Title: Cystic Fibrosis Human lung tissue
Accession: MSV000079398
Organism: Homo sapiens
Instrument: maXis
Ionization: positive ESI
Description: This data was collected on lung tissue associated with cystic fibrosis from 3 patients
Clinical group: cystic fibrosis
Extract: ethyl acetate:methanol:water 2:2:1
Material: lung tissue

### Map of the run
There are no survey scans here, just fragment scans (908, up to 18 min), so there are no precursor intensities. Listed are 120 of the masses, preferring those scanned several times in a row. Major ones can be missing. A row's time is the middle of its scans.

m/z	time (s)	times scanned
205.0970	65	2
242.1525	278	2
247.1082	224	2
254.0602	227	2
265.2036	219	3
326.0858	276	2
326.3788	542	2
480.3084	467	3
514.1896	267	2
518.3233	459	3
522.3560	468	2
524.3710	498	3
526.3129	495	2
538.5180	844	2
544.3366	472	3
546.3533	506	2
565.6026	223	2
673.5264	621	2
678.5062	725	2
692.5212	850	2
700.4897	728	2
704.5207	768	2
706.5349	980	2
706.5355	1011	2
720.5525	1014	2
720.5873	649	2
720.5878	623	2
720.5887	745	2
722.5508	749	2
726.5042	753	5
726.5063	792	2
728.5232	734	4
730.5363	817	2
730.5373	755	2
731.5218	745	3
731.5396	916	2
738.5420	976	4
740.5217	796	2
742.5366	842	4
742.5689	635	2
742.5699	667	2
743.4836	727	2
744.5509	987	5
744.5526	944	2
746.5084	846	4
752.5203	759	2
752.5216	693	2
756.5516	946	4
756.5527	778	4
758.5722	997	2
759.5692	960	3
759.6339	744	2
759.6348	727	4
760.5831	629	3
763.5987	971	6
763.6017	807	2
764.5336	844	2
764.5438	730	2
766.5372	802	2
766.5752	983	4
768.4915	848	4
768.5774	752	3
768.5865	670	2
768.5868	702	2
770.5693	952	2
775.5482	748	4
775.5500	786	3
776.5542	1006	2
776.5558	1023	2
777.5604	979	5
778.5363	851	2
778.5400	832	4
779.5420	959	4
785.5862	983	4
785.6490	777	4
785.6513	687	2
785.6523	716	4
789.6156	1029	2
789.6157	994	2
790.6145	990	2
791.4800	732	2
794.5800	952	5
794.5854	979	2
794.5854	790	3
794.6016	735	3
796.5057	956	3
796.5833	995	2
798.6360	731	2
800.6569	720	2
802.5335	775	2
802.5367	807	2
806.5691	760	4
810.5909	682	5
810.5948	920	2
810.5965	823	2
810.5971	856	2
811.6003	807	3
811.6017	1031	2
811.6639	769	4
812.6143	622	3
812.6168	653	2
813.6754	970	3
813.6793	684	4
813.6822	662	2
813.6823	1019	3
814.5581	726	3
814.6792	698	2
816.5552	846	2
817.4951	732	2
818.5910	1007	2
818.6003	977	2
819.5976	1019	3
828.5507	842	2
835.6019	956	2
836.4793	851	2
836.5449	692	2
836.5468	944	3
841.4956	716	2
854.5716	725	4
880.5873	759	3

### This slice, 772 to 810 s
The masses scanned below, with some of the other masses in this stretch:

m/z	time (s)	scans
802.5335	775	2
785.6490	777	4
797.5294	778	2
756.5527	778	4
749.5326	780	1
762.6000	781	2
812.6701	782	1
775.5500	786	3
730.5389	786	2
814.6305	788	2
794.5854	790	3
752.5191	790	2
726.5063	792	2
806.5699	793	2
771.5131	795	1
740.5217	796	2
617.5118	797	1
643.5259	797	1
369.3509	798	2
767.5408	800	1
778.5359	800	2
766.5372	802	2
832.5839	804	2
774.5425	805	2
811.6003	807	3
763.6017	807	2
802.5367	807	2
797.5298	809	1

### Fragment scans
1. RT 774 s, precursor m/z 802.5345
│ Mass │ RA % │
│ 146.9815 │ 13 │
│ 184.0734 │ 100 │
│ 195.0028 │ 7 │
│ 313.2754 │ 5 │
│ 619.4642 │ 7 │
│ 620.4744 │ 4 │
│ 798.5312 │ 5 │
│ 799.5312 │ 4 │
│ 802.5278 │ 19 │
Composition C44H78NNaO8P+; not identified further. Confidence 0.93. Likely class: Glycerophospholipids. This scan alone may not settle the call.
Peak formulas, by exact mass: 195.0028 C3H9NaO6P+; 620.4744 C35H68NNaO4P+; 802.5278 C44H78NNaO8P+ (precursor)

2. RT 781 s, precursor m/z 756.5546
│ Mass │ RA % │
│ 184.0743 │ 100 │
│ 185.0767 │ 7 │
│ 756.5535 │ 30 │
C42H79NO8P+; most likely C42H78NO8P as [M+H]+. No structure assigned. Confidence 0.97. Likely class: Glycerophospholipids.

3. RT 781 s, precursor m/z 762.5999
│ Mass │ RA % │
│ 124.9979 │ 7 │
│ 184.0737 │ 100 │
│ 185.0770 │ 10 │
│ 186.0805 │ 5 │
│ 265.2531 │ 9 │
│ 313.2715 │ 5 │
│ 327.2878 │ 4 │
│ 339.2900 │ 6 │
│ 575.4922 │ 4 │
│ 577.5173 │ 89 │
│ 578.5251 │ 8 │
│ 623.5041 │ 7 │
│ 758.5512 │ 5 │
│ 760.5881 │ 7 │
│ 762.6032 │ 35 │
Level 3: PC 34:0 | C42H84NO8P | [M+H]+.
Peak formulas, by exact mass: 265.2531 C18H33O+; 313.2715 C19H37O3+; 327.2878 C20H39O3+; 339.2900 C21H39O3+; 577.5173 C37H69O4+; 623.5041 C34H72O7P+; 762.6032 C42H85NO8P+ (precursor)

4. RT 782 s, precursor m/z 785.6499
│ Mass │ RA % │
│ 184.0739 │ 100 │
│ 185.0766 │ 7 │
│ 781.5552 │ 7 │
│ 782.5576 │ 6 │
Fragments are those of a sphingomyelin. Mass fits SM 40:2;O2, C45H89N2O6P, as [M+H]+.

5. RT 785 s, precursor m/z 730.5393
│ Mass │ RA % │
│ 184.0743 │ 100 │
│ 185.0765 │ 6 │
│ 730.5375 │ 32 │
[M+H]+ of PC 32:2, C40H76NO8P (rule-based lipid annotation). Only the total of carbons and double bonds is known.

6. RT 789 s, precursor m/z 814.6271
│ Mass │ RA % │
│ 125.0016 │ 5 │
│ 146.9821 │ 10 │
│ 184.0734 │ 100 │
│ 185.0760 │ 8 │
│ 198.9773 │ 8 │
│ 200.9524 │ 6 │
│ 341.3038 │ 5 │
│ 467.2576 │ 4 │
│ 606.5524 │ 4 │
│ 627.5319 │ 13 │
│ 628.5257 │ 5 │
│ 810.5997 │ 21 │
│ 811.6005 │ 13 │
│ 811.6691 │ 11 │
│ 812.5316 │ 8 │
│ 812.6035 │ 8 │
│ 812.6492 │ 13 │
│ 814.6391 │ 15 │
C46H89NO8P+; most likely C46H88NO8P as [M+H]+. No structure assigned. Confidence 0.80. Likely class: Glycerophospholipids.
Peak formulas, by exact mass: 341.3038 C21H41O3+; 814.6391 C46H89NO8P+ (precursor)

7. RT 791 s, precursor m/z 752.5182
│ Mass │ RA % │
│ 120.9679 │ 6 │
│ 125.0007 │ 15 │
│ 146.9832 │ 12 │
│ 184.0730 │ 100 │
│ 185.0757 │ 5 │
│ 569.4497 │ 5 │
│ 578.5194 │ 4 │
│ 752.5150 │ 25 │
Elutes with scan 5, and the two masses fit one molecule, C40H76NO8P, as [M+H]+ there and [M+Na]+ here. From this scan alone: C42H75NO8P+; most likely C42H74NO8P as [M+H]+. No structure assigned. Confidence 0.75. Likely class: Glycerophospholipids. This scan alone may not settle the call.
Peak formulas, by exact mass: 120.9679 C2H2O4P+

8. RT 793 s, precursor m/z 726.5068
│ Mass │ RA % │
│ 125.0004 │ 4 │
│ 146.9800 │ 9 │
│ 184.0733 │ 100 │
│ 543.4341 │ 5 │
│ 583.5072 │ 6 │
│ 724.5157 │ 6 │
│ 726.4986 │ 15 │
Probably PC 32:4, C40H72NO8P, as [M+H]+. Confidence 0.74.
Peak formulas, by exact mass: 583.5072 C39H67O3+; 726.4986 C40H73NO8P+ (precursor)

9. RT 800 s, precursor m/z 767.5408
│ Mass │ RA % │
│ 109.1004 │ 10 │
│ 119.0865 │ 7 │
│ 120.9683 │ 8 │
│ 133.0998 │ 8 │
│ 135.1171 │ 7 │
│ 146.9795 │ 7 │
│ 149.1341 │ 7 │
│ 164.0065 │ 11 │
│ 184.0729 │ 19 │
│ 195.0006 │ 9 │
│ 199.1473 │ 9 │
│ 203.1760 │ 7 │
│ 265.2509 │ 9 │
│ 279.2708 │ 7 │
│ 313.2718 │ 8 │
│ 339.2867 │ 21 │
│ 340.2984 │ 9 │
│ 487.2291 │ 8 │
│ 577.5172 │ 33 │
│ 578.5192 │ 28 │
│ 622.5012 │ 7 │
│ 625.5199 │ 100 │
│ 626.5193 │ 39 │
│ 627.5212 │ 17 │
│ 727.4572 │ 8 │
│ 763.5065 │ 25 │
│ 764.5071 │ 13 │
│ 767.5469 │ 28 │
Composition C43H77NO8P+; not identified further. Confidence 0.95. Likely class: Glycerophospholipids. The selected precursor is its M+1 isotope peak.

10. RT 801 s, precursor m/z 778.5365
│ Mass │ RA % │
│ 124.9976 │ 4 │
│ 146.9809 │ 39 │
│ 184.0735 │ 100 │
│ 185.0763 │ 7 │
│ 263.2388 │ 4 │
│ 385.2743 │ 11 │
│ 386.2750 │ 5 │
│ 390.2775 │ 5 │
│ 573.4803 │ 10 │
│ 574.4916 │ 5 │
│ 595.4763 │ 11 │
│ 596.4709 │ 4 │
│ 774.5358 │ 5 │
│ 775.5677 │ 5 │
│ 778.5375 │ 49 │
C44H77NO8P+; most likely C44H76NO8P as [M+H]+. No structure assigned. Confidence 0.81. Likely class: Glycerophospholipids.
Peak formulas, by exact mass: 385.2743 C25H37O3+; 574.4916 C33H69NO4P+; 778.5375 C44H77NO8P+ (precursor)

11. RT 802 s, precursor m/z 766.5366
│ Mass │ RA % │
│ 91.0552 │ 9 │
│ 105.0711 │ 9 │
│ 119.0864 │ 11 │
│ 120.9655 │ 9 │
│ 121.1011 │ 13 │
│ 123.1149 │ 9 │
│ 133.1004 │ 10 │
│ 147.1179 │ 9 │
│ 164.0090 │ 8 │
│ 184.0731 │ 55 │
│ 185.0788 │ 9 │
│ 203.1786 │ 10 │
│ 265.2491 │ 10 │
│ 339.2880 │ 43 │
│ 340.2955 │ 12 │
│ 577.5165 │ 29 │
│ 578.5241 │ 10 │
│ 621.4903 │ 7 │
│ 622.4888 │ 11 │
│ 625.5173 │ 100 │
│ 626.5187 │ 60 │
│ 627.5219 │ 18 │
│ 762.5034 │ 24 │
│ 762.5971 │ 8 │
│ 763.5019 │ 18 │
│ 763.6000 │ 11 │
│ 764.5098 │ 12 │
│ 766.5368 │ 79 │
Composition C43H77NO8P+; not identified further. Confidence 0.99. Likely class: Glycerophospholipids.
Peak formulas, by exact mass: 91.0552 C7H7+; 119.0864 C9H11+; 121.1011 C9H13+; 133.1004 C10H13+; 203.1786 C15H23+; 339.2880 C21H39O3+; 577.5165 C37H69O4+; 621.4903 C41H65O4+; 625.5173 C41H69O4+; 766.5368 C43H77NO8P+ (precursor)

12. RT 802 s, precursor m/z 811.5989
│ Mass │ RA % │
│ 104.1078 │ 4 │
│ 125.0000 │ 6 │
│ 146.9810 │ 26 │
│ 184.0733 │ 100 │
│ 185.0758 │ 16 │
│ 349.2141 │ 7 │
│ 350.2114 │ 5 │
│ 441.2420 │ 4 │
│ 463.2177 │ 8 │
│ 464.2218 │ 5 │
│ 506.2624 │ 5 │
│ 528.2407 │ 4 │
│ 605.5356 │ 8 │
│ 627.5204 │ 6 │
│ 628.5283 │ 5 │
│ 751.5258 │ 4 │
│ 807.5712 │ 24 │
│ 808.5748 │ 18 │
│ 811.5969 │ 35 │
Tentative composition C46H85NO8P+. The selected precursor is its M+1 isotope peak. Confidence 0.53.

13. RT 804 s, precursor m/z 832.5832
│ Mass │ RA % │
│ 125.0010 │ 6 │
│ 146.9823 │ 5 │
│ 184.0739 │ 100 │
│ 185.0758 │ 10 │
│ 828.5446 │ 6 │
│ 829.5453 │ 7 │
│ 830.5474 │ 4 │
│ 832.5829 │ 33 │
Tentative composition C46H84NNaO8P+. This ion alone may not settle the call. Confidence 0.79.

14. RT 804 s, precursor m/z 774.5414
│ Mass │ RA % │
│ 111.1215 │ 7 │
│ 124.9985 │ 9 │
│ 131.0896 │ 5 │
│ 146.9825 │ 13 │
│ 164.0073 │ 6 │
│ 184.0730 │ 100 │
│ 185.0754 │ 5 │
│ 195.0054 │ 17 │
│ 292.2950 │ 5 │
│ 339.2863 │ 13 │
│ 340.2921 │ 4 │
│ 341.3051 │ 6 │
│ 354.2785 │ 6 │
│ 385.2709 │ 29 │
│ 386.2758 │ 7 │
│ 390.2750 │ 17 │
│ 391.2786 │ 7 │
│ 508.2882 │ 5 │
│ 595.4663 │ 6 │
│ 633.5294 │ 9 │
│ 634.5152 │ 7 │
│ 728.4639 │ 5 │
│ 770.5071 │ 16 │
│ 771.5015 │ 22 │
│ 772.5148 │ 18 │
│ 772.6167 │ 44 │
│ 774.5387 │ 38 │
Tentative composition C45H77NO7P+. Confidence 0.80. Likely class: Glycerophospholipids.
Peak formulas, by exact mass: 195.0054 C5H8O6P+; 341.3051 C21H41O3+; 390.2750 C20H41NO4P+; 774.5387 C45H77NO7P+ (precursor)

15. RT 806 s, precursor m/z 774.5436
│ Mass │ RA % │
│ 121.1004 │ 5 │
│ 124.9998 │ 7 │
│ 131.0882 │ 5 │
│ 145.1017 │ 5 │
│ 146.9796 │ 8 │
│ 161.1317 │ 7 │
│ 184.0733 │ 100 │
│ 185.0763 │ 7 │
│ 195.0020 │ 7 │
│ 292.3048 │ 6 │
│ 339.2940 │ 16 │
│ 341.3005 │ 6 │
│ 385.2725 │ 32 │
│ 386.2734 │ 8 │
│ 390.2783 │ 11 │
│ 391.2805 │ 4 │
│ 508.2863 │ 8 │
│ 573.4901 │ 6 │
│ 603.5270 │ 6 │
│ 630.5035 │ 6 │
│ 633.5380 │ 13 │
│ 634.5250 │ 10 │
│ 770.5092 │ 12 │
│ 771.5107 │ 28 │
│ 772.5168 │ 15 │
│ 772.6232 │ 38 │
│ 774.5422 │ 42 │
C45H77NO7P+; most likely C45H76NO7P as [M+H]+. No structure assigned. Confidence 0.76. Likely class: Glycerophospholipids.
Peak formulas, by exact mass: 121.1004 C9H13+; 145.1017 C11H13+; 161.1317 C12H17+; 339.2940 C24H37N+•; 630.5035 C39H69NO3P+; 633.5380 C40H74O3P+; 774.5422 C45H77NO7P+ (precursor)

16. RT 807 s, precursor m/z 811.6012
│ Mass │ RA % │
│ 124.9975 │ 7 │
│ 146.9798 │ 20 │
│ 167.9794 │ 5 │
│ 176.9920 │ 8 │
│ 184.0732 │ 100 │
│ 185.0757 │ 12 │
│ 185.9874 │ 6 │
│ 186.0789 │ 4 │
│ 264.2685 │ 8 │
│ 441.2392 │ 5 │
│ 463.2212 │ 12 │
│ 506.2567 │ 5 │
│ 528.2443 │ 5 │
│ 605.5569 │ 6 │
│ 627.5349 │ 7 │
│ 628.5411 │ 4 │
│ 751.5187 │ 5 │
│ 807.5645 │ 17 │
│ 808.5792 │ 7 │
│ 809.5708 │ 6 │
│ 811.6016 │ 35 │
Probably PC 38:4, C46H84NO8P, as [M+H]+. The selected precursor is its M+1 isotope peak. Confidence 0.70.

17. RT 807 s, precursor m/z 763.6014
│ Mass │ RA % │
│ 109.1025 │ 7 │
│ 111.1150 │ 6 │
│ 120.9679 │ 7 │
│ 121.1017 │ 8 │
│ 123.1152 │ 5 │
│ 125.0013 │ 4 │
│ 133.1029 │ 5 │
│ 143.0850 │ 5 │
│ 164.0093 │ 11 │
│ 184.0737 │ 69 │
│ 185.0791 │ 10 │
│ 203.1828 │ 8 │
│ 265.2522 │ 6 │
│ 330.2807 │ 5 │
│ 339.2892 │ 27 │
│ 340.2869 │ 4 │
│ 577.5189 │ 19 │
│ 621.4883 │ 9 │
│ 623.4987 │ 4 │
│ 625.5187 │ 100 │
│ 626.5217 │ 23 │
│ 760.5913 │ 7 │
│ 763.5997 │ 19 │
Small ions: 143.0850 C11H11+, 121.1017 C9H13+. No confident formula. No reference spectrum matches.

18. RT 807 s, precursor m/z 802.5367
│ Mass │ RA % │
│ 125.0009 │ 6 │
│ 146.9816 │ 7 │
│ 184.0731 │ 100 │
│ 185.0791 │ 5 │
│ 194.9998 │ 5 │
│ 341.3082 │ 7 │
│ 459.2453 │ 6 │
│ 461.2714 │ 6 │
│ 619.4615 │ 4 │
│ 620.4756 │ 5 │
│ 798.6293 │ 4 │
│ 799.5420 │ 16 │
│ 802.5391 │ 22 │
Probably PC 38:8, C46H76NO8P, as [M+H]+. This scan alone may not settle the call. Confidence 0.75.

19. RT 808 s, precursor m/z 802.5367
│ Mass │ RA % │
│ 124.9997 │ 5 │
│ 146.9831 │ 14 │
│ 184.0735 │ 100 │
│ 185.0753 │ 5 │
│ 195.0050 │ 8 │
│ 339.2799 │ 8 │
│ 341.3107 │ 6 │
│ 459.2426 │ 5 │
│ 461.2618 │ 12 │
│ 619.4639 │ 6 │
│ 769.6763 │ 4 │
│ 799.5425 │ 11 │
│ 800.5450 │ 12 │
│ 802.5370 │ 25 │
Probably PC 38:8, C46H76NO8P, as [M+H]+. This scan alone may not settle the call. Confidence 0.74.
Peak formulas, by exact mass: 195.0050 C5H8O6P+; 802.5370 C46H77NO8P+ (precursor)

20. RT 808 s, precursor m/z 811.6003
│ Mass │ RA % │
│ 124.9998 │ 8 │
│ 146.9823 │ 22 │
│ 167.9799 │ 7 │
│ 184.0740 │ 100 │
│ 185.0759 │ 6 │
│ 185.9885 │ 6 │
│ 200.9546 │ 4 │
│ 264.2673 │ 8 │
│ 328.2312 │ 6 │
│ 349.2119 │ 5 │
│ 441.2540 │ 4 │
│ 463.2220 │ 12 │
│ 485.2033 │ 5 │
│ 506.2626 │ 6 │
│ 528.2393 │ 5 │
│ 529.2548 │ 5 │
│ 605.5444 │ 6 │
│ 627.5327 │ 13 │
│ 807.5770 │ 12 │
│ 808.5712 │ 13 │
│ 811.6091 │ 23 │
A weak lead: PC 38:4, C46H84NO8P, [M+H]+. The selected precursor is its M+1 isotope peak. Confidence 0.56.

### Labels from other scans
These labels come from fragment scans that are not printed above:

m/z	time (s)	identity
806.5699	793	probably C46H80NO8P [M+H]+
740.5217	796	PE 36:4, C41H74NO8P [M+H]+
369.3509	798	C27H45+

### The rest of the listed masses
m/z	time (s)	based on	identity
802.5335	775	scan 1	probably C44H78NNaO8P+
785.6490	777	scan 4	SM 40:2;O2, C45H89N2O6P [M+H]+
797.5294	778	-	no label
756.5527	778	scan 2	probably C42H78NO8P [M+H]+
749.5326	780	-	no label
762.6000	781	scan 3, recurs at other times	PC 34:0, C42H84NO8P [M+H]+ (perhaps background, or a peak's tail)
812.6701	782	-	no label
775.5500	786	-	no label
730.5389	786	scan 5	PC 32:2, C40H76NO8P [M+H]+
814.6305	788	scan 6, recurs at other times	probably C46H88NO8P [M+H]+ (perhaps background, or a peak's tail)
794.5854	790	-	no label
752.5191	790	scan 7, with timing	probably C42H74NO8P [M+H]+, though it may just be [M+Na]+ of the molecule that gives 730.5389 (PC 32:2)
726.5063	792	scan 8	likely PC 32:4, C40H72NO8P [M+H]+
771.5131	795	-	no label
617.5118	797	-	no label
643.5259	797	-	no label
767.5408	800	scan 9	perhaps an isotope peak of C43H77NO8P+
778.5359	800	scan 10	probably C44H76NO8P [M+H]+
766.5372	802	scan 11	C43H77NO8P+
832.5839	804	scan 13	tentatively C46H84NNaO8P+
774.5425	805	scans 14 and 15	probably C45H76NO7P [M+H]+
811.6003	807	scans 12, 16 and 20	perhaps an isotope peak of C46H85NO8P+
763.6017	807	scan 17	no label
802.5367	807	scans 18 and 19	likely PC 38:8, C46H76NO8P [M+H]+
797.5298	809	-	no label